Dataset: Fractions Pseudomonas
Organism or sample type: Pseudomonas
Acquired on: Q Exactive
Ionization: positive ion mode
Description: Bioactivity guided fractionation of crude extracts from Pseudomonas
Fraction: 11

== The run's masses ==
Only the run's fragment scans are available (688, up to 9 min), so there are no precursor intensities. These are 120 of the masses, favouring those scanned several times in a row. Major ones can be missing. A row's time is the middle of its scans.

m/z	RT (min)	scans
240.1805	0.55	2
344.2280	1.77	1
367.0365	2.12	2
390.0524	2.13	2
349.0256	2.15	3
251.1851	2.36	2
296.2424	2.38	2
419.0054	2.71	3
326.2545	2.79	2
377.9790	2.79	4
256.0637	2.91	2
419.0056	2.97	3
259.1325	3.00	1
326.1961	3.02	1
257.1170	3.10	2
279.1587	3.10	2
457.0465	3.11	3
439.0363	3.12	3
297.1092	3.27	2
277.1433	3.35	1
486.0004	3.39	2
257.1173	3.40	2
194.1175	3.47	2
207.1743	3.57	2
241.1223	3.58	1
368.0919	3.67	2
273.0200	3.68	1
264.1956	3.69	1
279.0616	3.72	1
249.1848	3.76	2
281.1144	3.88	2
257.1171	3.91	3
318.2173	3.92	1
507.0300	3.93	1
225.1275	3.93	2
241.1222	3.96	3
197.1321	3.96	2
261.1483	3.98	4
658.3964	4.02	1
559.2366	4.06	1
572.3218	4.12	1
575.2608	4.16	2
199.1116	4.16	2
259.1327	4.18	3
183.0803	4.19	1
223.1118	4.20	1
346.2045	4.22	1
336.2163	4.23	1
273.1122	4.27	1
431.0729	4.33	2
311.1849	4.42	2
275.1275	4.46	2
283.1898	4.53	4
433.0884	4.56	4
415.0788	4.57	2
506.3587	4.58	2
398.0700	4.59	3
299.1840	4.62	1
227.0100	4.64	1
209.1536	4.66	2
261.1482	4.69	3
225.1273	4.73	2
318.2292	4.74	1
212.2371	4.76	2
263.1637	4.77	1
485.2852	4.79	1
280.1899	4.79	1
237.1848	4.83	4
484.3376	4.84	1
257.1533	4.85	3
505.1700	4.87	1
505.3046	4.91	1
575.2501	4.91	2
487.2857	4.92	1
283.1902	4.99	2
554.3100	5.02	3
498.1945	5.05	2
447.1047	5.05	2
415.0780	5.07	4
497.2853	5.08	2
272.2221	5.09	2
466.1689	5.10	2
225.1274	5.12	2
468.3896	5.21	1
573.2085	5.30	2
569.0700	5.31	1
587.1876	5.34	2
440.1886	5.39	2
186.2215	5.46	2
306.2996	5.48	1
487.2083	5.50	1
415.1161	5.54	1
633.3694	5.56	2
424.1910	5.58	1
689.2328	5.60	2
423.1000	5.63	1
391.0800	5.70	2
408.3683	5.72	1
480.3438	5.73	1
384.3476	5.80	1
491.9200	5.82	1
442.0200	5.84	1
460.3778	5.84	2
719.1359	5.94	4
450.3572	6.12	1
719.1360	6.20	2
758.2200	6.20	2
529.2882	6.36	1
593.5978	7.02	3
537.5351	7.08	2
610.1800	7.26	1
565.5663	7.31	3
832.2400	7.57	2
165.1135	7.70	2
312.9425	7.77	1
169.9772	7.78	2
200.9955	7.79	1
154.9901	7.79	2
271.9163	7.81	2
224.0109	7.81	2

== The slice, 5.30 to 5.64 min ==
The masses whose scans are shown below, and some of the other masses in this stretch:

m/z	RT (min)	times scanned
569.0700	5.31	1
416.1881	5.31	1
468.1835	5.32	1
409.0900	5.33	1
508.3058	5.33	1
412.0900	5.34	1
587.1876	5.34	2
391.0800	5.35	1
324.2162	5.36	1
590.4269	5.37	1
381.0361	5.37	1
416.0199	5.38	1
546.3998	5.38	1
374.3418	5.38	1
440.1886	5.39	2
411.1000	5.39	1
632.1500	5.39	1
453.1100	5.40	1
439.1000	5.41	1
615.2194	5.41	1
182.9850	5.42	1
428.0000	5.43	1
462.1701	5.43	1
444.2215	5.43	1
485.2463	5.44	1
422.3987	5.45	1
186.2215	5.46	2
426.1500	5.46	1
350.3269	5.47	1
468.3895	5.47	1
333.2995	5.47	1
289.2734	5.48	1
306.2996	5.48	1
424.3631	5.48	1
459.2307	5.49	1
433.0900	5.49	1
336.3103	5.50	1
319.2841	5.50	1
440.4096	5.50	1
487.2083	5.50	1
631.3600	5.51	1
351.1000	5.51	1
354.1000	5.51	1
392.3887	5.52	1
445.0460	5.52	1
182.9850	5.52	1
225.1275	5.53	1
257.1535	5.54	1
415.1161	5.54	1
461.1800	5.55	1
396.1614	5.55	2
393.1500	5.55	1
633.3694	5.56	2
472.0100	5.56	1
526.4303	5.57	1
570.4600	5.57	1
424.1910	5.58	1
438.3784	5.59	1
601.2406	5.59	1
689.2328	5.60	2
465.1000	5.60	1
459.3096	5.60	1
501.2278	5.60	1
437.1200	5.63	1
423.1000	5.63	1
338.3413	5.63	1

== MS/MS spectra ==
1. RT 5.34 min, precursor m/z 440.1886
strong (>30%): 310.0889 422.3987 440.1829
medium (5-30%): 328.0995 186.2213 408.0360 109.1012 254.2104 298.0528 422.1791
Tentative composition C25H30NO4S+. Another ion of the same compound would help confirm this. (p = 0.73).
Peak formulas, by exact mass:
- 109.1012: C8H13+
- 298.0528: C16H12NO3S+
- 310.0889: C18H16NO2S+
- 328.0995: C18H18NO3S+
- 422.1791: C25H28NO3S+ (loss of H2O)

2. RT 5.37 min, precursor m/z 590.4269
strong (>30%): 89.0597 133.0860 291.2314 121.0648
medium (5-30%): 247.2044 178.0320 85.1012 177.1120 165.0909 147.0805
[M+NH4]+ of C31H56O9; a weak lead is CCCCCCCCCc1ccc(OCCOCCOCCOCCOCCOCCOCCOCCO)cc1 or something close to it. (p = 0.52).
Peak formulas, by exact mass:
- 85.1012: C6H13+
- 121.0648: C8H9O+
- 147.0805: C10H11O+
- 165.0909: C10H13O2+
- 247.2044: C17H27O+
- 291.2314: C19H31O2+
Ranked candidates for C31H56O9 [M+NH4]+:
- CCCCCCCCCc1ccc(OCCOCCOCCOCCOCCOCCOCCOCCO)cc1 (0.15)
- CCCCCCC(C)(C)c1ccc(OCCOCCOCCOCCOCCOCCOCCOCCO)cc1 (0.15)
- none of these (0.70)

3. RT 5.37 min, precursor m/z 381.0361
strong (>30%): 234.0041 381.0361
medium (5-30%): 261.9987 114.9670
Tentative composition C19H13N2O3S2+. (p = 0.67).
Peak formulas, by exact mass:
- 114.9670: C4H3S2+
- 234.0041: C11H8NOS2+
- 261.9987: C12H8NO2S2+
- 381.0361: precursor

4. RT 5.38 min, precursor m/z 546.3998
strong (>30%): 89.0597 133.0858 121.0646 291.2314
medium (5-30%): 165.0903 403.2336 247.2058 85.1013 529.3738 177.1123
[M+NH4]+ of C29H52O8; a weak lead is CCCCCCCCCc1ccc(OCCOCCOCCOCCOCCOCCOCCO)cc1 or something close to it. (p = 0.52).
Peak formulas, by exact mass:
- 85.1013: C6H13+
- 121.0646: C8H9O+
- 165.0903: C10H13O2+
- 247.2058: C17H27O+
- 291.2314: C19H31O2+
- 403.2336: C20H35O8+
- 529.3738: C29H53O8+ (loss of NH3)
Ranked candidates for C29H52O8 [M+NH4]+:
- CCCCCCCCCc1ccc(OCCOCCOCCOCCOCCOCCOCCO)cc1 (0.14)
- CCCCCCC(C)(C)c1ccc(OCCOCCOCCOCCOCCOCCOCCO)cc1 (0.14)
- none of these (0.72)

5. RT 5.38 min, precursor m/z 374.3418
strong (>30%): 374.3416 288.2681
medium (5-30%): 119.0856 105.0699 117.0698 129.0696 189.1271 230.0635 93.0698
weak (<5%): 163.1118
Likely formula C25H43NO ([M+H]+, ion C25H44NO+). (p = 0.84).
Peak formulas, by exact mass:
- 93.0698: C7H9+
- 105.0699: C8H9+
- 117.0698: C9H9+
- 119.0856: C9H11+
- 129.0696: C10H9+
- 163.1118: C11H15O+
- 189.1271: C13H17O+
- 288.2681: C20H34N+ (loss of C5H10O)
- 374.3416: precursor

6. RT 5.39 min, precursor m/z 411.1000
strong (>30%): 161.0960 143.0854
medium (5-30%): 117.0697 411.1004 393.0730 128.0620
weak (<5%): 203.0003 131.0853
Low-mass fragments fit 143.0854 C11H11+, 117.0697 C9H9+. Formula candidates: C21H19N2O5S+ 0.35. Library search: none.

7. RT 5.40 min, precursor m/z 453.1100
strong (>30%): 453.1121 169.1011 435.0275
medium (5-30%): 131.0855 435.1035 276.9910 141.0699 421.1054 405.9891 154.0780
Low-mass fragments fit 169.1011 C13H13+, 141.0699 C11H9+, 131.0855 C10H11+. No confident formula. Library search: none.

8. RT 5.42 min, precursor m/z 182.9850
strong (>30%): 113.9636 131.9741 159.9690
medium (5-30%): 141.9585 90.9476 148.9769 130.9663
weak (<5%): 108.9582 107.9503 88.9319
Reads as iron adduct ion (FeC5H7N2O2+). (p = 0.91)

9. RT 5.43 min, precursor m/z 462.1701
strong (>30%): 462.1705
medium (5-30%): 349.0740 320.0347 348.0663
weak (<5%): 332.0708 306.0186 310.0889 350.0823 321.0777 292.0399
Formula candidates: C30H24NO4+ 0.77. The first would be C30H23NO4 as [M+H]+. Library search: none.

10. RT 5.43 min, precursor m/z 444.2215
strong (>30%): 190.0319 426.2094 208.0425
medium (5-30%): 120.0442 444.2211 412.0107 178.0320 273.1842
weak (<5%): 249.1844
Likely formula C25H33NO4S ([M+H]+, ion C25H34NO4S+). (p = 0.97).
Peak formulas, by exact mass:
- 120.0442: C7H6NO+
- 178.0320: C9H8NOS+
- 190.0319: C10H8NOS+
- 208.0425: C10H10NO2S+
- 273.1842: C18H25O2+
- 426.2094: C25H32NO3S+ (loss of H2O)
- 444.2211: precursor

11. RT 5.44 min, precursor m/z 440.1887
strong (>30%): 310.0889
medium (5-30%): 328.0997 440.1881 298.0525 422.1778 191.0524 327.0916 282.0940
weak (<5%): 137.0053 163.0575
Tentative composition C25H30NO4S+. (p = 0.65).
Peak formulas, by exact mass:
- 137.0053: C7H5OS+
- 191.0524: C11H11OS+
- 282.0940: C17H16NOS+
- 298.0525: C16H12NO3S+
- 310.0889: C18H16NO2S+
- 328.0997: C18H18NO3S+
- 422.1778: C25H28NO3S+ (loss of H2O)
- 440.1881: precursor

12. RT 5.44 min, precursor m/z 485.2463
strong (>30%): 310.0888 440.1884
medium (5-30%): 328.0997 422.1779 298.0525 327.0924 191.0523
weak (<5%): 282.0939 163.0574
Composition C27H37N2O4S+; not identified further. Another ion of the same compound would help confirm this. (p = 0.91).
Peak formulas, by exact mass:
- 191.0523: C11H11OS+
- 298.0525: C16H12NO3S+
- 310.0888: C18H16NO2S+
- 328.0997: C18H18NO3S+
- 422.1779: C25H28NO3S+
- 440.1884: C25H30NO4S+ (loss of C2H7N)

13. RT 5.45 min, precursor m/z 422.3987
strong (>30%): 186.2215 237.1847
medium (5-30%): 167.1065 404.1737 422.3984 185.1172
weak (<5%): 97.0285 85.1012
Tentative composition C27H52NO2+. (p = 0.73).
Peak formulas, by exact mass:
- 167.1065: C10H15O2+
- 186.2215: C12H28N+
- 237.1847: C15H25O2+
- 422.3984: precursor

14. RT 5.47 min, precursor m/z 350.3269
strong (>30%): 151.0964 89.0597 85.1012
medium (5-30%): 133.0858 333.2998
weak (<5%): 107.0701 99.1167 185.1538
[M+NH4]+ of C19H40O4; a weak lead is 2-[2-(2-tridecoxyethoxy)ethoxy]ethanol, CCCCCCCCCCCCCOCCOCCOCCO or something close to it. (p = 0.57). Likely class: Organooxygen compounds.
Peak formulas, by exact mass:
- 85.1012: C6H13+
- 99.1167: C7H15+
- 107.0701: C4H11O3+
- 151.0964: C6H15O4+
- 185.1538: C11H21O2+
- 333.2998: C19H41O4+ (loss of NH3)

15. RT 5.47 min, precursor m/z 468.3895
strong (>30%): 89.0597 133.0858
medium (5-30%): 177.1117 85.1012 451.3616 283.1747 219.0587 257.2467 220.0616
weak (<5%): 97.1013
Likely formula C24H50O7 ([M+NH4]+, ion C24H54NO7+). (p = 0.81). Likely class: Organooxygen compounds.
Peak formulas, by exact mass:
- 85.1012: C6H13+
- 97.1013: C7H13+
- 257.2467: C16H33O2+
- 283.1747: C12H27O7+
- 451.3616: C24H51O7+ (loss of NH3)
Ranked candidates for C24H50O7 [M+NH4]+:
- Hexaethylene glycol monododecyl ether, CCCCCCCCCCCCOCCOCCOCCOCCOCCOCCO (0.38)
- CCCCCCCCCCC(C)OCCOCCOCCOCCOCCOCCO (in silico) (0.05)
- none of these (0.57)

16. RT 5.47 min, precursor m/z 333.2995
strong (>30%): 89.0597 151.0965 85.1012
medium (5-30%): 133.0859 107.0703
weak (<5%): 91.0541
Comes out with scan 14, and the two masses fit one molecule, C19H40O4, as [M+NH4]+ there and [M+H]+ here. The ion is then C19H41O4+.
Peak formulas, by exact mass:
- 85.1012: C6H13+
- 107.0703: C4H11O3+
- 151.0965: C6H15O4+

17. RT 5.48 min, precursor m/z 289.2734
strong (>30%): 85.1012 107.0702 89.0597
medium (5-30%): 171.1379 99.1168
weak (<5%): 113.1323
Likely formula C17H36O3 ([M+H]+, ion C17H37O3+). (p = 0.97).
Peak formulas, by exact mass:
- 85.1012: C6H13+
- 99.1168: C7H15+
- 107.0702: C4H11O3+

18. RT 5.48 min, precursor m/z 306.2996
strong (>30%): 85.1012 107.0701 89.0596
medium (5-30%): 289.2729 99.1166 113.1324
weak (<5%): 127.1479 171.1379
Elutes with scan 17, and the two masses fit one molecule, C17H36O3, as [M+H]+ there and [M+NH4]+ here. That would make the ion C17H40NO3+.
Peak formulas, by exact mass:
- 85.1012: C6H13+
- 99.1166: C7H15+
- 107.0701: C4H11O3+
- 113.1324: C8H17+
- 127.1479: C9H19+
- 289.2729: C17H37O3+ (loss of NH3)
Ranked candidates for C17H36O3 [M+NH4]+:
- 2-(2-tridecoxyethoxy)ethanol, CCCCCCCCCCCCCOCCOCCO (0.16)
- 2-[2-(11-methyldodecoxy)ethoxy]ethanol, CC(C)CCCCCCCCCCOCCOCCO (0.08)
- CCC(C)CCCCCCCCCOCCOCCO (in silico) (0.03)
- none of these (0.73)

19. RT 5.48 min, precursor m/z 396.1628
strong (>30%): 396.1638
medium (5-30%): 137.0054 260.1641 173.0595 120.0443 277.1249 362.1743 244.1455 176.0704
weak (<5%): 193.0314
Likely formula C23H25NO3S ([M+H]+, ion C23H26NO3S+). (p = 0.73).
Peak formulas, by exact mass:
- 120.0443: C7H6NO+
- 137.0054: C7H5OS+
- 173.0595: C11H9O2+
- 176.0704: C10H10NO2+
- 193.0314: C10H9O2S+
- 244.1455: C16H20O2+•
- 260.1641: C16H22NO2+
- 277.1249: C16H21O2S+
- 362.1743: C23H24NO3+ (loss of H2S)
- 396.1638: precursor

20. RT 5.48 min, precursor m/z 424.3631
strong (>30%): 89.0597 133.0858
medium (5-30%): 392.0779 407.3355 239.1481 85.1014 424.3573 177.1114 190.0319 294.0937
[M+NH4]+ of C22H46O6; a weak lead is Laureth-5, CCCCCCCCCCCCOCCOCCOCCOCCOCCO or something close to it. (p = 0.63).
Peak formulas, by exact mass:
- 85.1014: C6H13+
- 239.1481: C10H23O6+
- 407.3355: C22H47O6+ (loss of NH3)

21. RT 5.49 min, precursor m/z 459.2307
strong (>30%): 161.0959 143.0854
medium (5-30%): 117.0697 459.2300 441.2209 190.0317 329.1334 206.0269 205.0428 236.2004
Tentative composition C25H35N2O4S+. (p = 0.60).
Peak formulas, by exact mass:
- 117.0697: C9H9+
- 143.0854: C11H11+
- 161.0959: C11H13O+
- 190.0317: C10H8NOS+
- 205.0428: C10H9N2OS+
- 206.0269: C10H8NO2S+
- 236.2004: C15H26NO+
- 441.2209: C25H33N2O3S+ (loss of H2O)
- 459.2300: precursor

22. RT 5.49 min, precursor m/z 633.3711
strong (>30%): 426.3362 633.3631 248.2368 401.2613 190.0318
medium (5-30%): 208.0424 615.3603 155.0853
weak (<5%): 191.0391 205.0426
Neutral losses: H2O to 615.3603. Low-mass fragments fit 155.0853 C12H11+. Formula candidates: C38H53N2O4S+ 0.10. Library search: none.

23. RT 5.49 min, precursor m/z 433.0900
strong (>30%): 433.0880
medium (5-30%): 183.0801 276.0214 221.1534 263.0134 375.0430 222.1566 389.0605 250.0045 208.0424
Formula candidates: C16H21N2O10S+ 0.14. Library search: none.

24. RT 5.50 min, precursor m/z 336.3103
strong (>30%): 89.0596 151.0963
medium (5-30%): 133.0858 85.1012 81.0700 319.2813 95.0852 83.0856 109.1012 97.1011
Likely Triethylene Glycol Monododecyl Ether, CCCCCCCCCCCCOCCOCCOCCO or a close isomer (C18H38O4, [M+NH4]+). (p = 0.78).
Peak formulas, by exact mass:
- 81.0700: C6H9+
- 83.0856: C6H11+
- 85.1012: C6H13+
- 95.0852: C7H11+
- 97.1011: C7H13+
- 109.1012: C8H13+
- 151.0963: C6H15O4+

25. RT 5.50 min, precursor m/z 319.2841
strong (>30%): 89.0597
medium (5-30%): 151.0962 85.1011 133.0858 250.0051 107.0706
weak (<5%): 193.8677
Comes out with scan 24, and together they fit one molecule, C18H38O4, as [M+NH4]+ there and [M+H]+ here. Level 3: C18H38O4 | [M+H]+ | Triethylene Glycol Monododecyl Ether or isomer | C(COCCCCCCCCCCCC)OCCOCCO Chain isomers are possible.
Peak formulas, by exact mass:
- 85.1011: C6H13+
- 107.0706: C4H11O3+
- 151.0962: C6H15O4+

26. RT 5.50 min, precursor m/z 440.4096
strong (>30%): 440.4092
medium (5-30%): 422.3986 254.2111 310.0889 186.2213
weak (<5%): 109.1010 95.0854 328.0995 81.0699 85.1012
[M+H]+ of C27H53NO3; a weak lead is 9-(octadecylamino)-9-oxononanoic acid, CCCCCCCCCCCCCCCCCCNC(=O)CCCCCCCC(=O)O or something close to it. (p = 0.50).
Peak formulas, by exact mass:
- 81.0699: C6H9+
- 85.1012: C6H13+
- 95.0854: C7H11+
- 109.1010: C8H13+
- 186.2213: C12H28N+
- 254.2111: C15H28NO2+
- 422.3986: C27H52NO2+ (loss of H2O)
- 440.4092: precursor

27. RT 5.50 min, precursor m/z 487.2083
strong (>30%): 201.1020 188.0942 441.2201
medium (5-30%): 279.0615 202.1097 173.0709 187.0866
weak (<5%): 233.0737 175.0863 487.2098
Formula candidates: C26H35N2O3S2+ 0.10. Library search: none.

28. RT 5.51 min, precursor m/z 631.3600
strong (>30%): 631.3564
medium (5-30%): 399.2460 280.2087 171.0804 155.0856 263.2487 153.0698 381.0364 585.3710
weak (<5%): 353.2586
Low-mass fragments fit 155.0856 C12H11+. No confident formula. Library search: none.

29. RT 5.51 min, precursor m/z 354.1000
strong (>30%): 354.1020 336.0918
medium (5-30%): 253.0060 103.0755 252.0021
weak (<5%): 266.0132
Low-mass fragments fit 103.0755 C5H11O2+. Formula candidates: C16H18ClFN3O3+ 0.42. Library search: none.

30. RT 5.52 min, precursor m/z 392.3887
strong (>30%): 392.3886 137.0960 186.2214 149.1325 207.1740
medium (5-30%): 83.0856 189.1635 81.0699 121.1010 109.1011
Tentative composition C26H50NO+. (p = 0.81).
Peak formulas, by exact mass:
- 81.0699: C6H9+
- 83.0856: C6H11+
- 109.1011: C8H13+
- 121.1010: C9H13+
- 137.0960: C9H13O+
- 149.1325: C11H17+
- 186.2214: C12H28N+
- 189.1635: C14H21+
- 207.1740: C14H23O+
- 392.3886: precursor

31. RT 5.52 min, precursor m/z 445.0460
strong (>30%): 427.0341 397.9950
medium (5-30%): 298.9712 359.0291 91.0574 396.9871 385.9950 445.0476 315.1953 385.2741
Neutral losses: H2O to 427.0341. Formula candidates: C18H18KN2O7S+ 0.08. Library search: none.

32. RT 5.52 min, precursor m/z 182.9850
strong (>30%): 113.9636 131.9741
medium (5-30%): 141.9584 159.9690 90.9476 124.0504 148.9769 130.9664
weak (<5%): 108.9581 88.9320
Reads as inorganic or metal-containing ion. (p = 0.80)

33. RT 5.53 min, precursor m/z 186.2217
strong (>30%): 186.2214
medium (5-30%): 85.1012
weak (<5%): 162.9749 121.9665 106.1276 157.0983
Composition C12H28N+; not identified further. (p = 0.99).
Peak formulas, by exact mass:
- 85.1012: C6H13+
- 186.2214: precursor

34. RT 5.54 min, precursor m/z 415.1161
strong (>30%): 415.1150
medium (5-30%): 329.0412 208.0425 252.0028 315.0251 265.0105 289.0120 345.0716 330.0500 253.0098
Formula candidates: C18H24O9P+ 0.55. The first would be C18H23O9P as [M+H]+. Assuming C18H24O9P+: fragments: 345.0716 C14H18O8P+, 329.0412 C13H14O8P+, 315.0251 C12H12O8P+, 289.0120 C10H10O8P+, 265.0105 C8H10O8P+, 253.0098 C7H10O8P+. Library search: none.

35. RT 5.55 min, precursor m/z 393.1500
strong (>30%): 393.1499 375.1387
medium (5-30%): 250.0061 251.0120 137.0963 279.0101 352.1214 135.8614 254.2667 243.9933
Neutral losses: H2O to 375.1387. Formula candidates: C15H25N2O10+ 0.75. The first would be C15H24N2O10 as [M+H]+. Assuming C15H25N2O10+: assigned product ions: 375.1387 C15H23N2O9+, 279.0101 C7H7N2O10+, 137.0963 C9H13O+. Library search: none.

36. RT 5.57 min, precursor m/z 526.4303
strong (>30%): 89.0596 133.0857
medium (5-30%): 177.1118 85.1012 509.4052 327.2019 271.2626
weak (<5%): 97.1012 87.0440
Likely formula C27H56O8 ([M+NH4]+, ion C27H60NO8+). (p = 0.96).
Peak formulas, by exact mass:
- 85.1012: C6H13+
- 97.1012: C7H13+
- 271.2626: C17H35O2+
- 327.2019: C14H31O8+
- 509.4052: C27H57O8+ (loss of NH3)
Ranked candidates for C27H56O8 [M+NH4]+:
- CCCCCCCCCCCCCOCCOCCOCCOCCOCCOCCOCCO (0.19)
- CCCCCCCCCCCC(C)OCCOCCOCCOCCOCCOCCOCCO (in silico) (0.10)
- none of these (0.71)

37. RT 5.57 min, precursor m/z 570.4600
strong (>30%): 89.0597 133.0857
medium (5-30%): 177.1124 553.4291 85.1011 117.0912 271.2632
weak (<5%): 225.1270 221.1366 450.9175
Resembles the [M+NH4]+ spectrum of Polidocanol (CCCCCCCCCCCCOCCOCCOCCOCCOCCOCCOCCOCCOCCO, m/z 600.4681); the precursor differs by -CH2O. So [M+NH4]+ of C29H60O9. The formula is firmer than the structure.
Peak formulas, by exact mass:
- 85.1011: C6H13+
- 89.0597: C4H9O2+
- 117.0912: C6H13O2+
- 133.0857: C6H13O3+
- 177.1124: C8H17O4+
- 271.2632: C17H35O2+
- 553.4291: C29H61O9+ (loss of NH3)

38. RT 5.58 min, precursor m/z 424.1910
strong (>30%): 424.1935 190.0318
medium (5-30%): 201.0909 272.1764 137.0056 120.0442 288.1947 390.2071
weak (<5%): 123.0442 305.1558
Low-mass fragments fit 123.0442 C7H7O2+. No confident formula. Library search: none.

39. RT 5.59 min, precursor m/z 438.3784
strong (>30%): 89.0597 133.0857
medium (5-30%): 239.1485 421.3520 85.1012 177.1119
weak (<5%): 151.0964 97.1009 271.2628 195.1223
Likely formula C23H48O6 ([M+NH4]+, ion C23H52NO6+). (p = 0.99).
Peak formulas, by exact mass:
- 85.1012: C6H13+
- 97.1009: C7H13+
- 151.0964: C6H15O4+
- 239.1485: C10H23O6+
- 421.3520: C23H49O6+ (loss of NH3)

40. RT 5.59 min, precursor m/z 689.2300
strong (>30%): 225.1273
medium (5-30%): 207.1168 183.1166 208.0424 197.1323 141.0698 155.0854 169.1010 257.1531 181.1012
Precursor ion composition C22H45N2O20S+; no structure assigned.
Peak formulas, by exact mass:
- 141.0698: C11H9+
- 155.0854: C12H11+
- 169.1010: C13H13+
- 183.1166: C14H15+
- 197.1323: C15H17+
- 208.0424: C10H10NO2S+
- 257.1531: C17H21O2+

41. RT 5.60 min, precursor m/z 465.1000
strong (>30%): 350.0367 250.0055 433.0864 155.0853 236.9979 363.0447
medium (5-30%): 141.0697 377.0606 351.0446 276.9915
Low-mass fragments fit 155.0853 C12H11+, 141.0697 C11H9+. No confident formula. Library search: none.

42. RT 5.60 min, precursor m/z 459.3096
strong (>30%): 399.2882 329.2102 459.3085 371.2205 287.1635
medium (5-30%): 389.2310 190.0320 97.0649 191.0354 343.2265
Tentative composition C28H43O5+. (p = 0.80).
Peak formulas, by exact mass:
- 97.0649: C6H9O+
- 287.1635: C18H23O3+
- 329.2102: C21H29O3+
- 343.2265: C22H31O3+
- 371.2205: C23H31O4+ (loss of C5H12O)
- 389.2310: C23H33O5+ (loss of C5H10)
- 399.2882: C26H39O3+ (loss of C2H4O2)
- 459.3085: precursor

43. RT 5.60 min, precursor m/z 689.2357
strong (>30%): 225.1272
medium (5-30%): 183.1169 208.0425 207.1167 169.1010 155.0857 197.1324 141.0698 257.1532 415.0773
Low-mass fragments fit 169.1010 C13H13+, 155.0857 C12H11+, 141.0698 C11H9+. Formula candidates: C34H42O13P+ 0.23. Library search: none.

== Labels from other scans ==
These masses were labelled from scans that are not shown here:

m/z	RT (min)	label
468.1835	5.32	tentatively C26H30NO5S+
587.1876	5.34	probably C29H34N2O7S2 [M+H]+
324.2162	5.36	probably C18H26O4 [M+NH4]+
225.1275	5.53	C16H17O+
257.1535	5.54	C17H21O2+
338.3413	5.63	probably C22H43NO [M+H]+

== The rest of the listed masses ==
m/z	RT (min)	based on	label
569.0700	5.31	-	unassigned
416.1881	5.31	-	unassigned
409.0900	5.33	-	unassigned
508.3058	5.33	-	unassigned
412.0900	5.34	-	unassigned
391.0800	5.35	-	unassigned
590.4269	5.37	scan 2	tentatively CCCCCCCCCc1ccc(OCCOCCOCCOCCOCCOCCOCCOCCO)cc1 or an isomer, C31H56O9 [M+NH4]+, usually a lab contaminant
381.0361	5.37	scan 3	tentatively C19H13N2O3S2+
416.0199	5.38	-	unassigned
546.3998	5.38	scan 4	tentatively CCCCCCCCCc1ccc(OCCOCCOCCOCCOCCOCCOCCO)cc1 or an isomer, C29H52O8 [M+NH4]+, usually a lab contaminant
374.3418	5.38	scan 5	probably C25H43NO [M+H]+
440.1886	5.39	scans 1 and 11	tentatively C25H30NO4S+
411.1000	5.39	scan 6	unassigned
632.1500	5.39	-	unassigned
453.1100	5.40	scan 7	unassigned
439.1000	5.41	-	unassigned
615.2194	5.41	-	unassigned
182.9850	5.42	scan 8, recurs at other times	probably an iron adduct ion (perhaps background, or a peak's tail)
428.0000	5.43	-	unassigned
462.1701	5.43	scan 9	unassigned
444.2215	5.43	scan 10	probably C25H33NO4S [M+H]+
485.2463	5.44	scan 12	probably C27H37N2O4S+
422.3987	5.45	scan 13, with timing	probably [M+H-H2O]+ of the molecule that gives 440.4096 (tentatively 9-(octadecylamino)-9-oxononanoic acid or an isomer)
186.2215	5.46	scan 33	C12H28N+
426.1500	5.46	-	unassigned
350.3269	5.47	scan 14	tentatively 2-[2-(2-tridecoxyethoxy)ethoxy]ethanol or an isomer, C19H40O4 [M+NH4]+, usually a lab contaminant
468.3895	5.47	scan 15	probably C24H50O7 [M+NH4]+
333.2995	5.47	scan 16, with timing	probably [M+H]+ of the molecule that gives 350.3269 (tentatively 2-[2-(2-tridecoxyethoxy)ethoxy]ethanol or an isomer), usually a lab contaminant
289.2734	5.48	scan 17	probably C17H36O3 [M+H]+
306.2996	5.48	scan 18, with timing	probably [M+NH4]+ of the molecule that gives 289.2734 (C17H36O3)
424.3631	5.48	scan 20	tentatively Laureth-5 or an isomer, C22H46O6 [M+NH4]+, usually a lab contaminant
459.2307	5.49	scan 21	tentatively C25H35N2O4S+
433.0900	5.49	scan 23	unassigned
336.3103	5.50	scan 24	likely Triethylene Glycol Monododecyl Ether or an isomer, C18H38O4 [M+NH4]+, usually a lab contaminant
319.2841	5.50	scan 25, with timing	probably [M+H]+ of the molecule that gives 336.3103 (likely Triethylene Glycol Monododecyl Ether or an isomer), usually a lab contaminant
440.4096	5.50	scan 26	tentatively 9-(octadecylamino)-9-oxononanoic acid or an isomer, C27H53NO3 [M+H]+
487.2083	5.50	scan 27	unassigned
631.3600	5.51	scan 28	unassigned
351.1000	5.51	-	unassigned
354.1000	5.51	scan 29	unassigned
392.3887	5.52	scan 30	tentatively C26H50NO+
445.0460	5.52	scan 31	unassigned
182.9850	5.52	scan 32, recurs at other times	probably an inorganic or metal-containing ion (perhaps background, or a peak's tail)
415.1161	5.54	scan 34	unassigned
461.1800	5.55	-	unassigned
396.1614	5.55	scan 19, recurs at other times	probably C23H25NO3S [M+H]+ (perhaps background, or a peak's tail)
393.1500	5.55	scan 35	unassigned
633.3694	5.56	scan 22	unassigned
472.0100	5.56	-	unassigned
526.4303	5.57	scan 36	probably C27H56O8 [M+NH4]+
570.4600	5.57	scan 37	probably C29H60O9 [M+NH4]+
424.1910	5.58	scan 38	unassigned
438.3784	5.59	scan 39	probably C23H48O6 [M+NH4]+
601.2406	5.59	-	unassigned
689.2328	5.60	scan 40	C22H45N2O20S+
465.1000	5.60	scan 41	unassigned
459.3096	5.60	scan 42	tentatively C28H43O5+
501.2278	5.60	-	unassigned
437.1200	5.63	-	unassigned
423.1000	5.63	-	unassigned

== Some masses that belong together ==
- At 5.47 min, 2 masses probably come from one molecule, tentatively 2-[2-(2-tridecoxyethoxy)ethoxy]ethanol or an isomer (C19H40O4), usually a lab contaminant: 350.3269 [M+NH4]+ and 333.2995 [M+H]+.
- At 5.48 min, 2 masses probably come from one molecule, C17H36O3: 289.2734 [M+H]+ and 306.2996 [M+NH4]+.
- At 5.50 min, 2 masses probably come from one molecule, likely Triethylene Glycol Monododecyl Ether or an isomer (C18H38O4), usually a lab contaminant: 336.3103 [M+NH4]+ and 319.2841 [M+H]+.
- At 5.50 min, 2 masses probably come from one molecule, tentatively 9-(octadecylamino)-9-oxononanoic acid or an isomer (C27H53NO3): 440.4096 [M+H]+ and 422.3987 [M+H-H2O]+.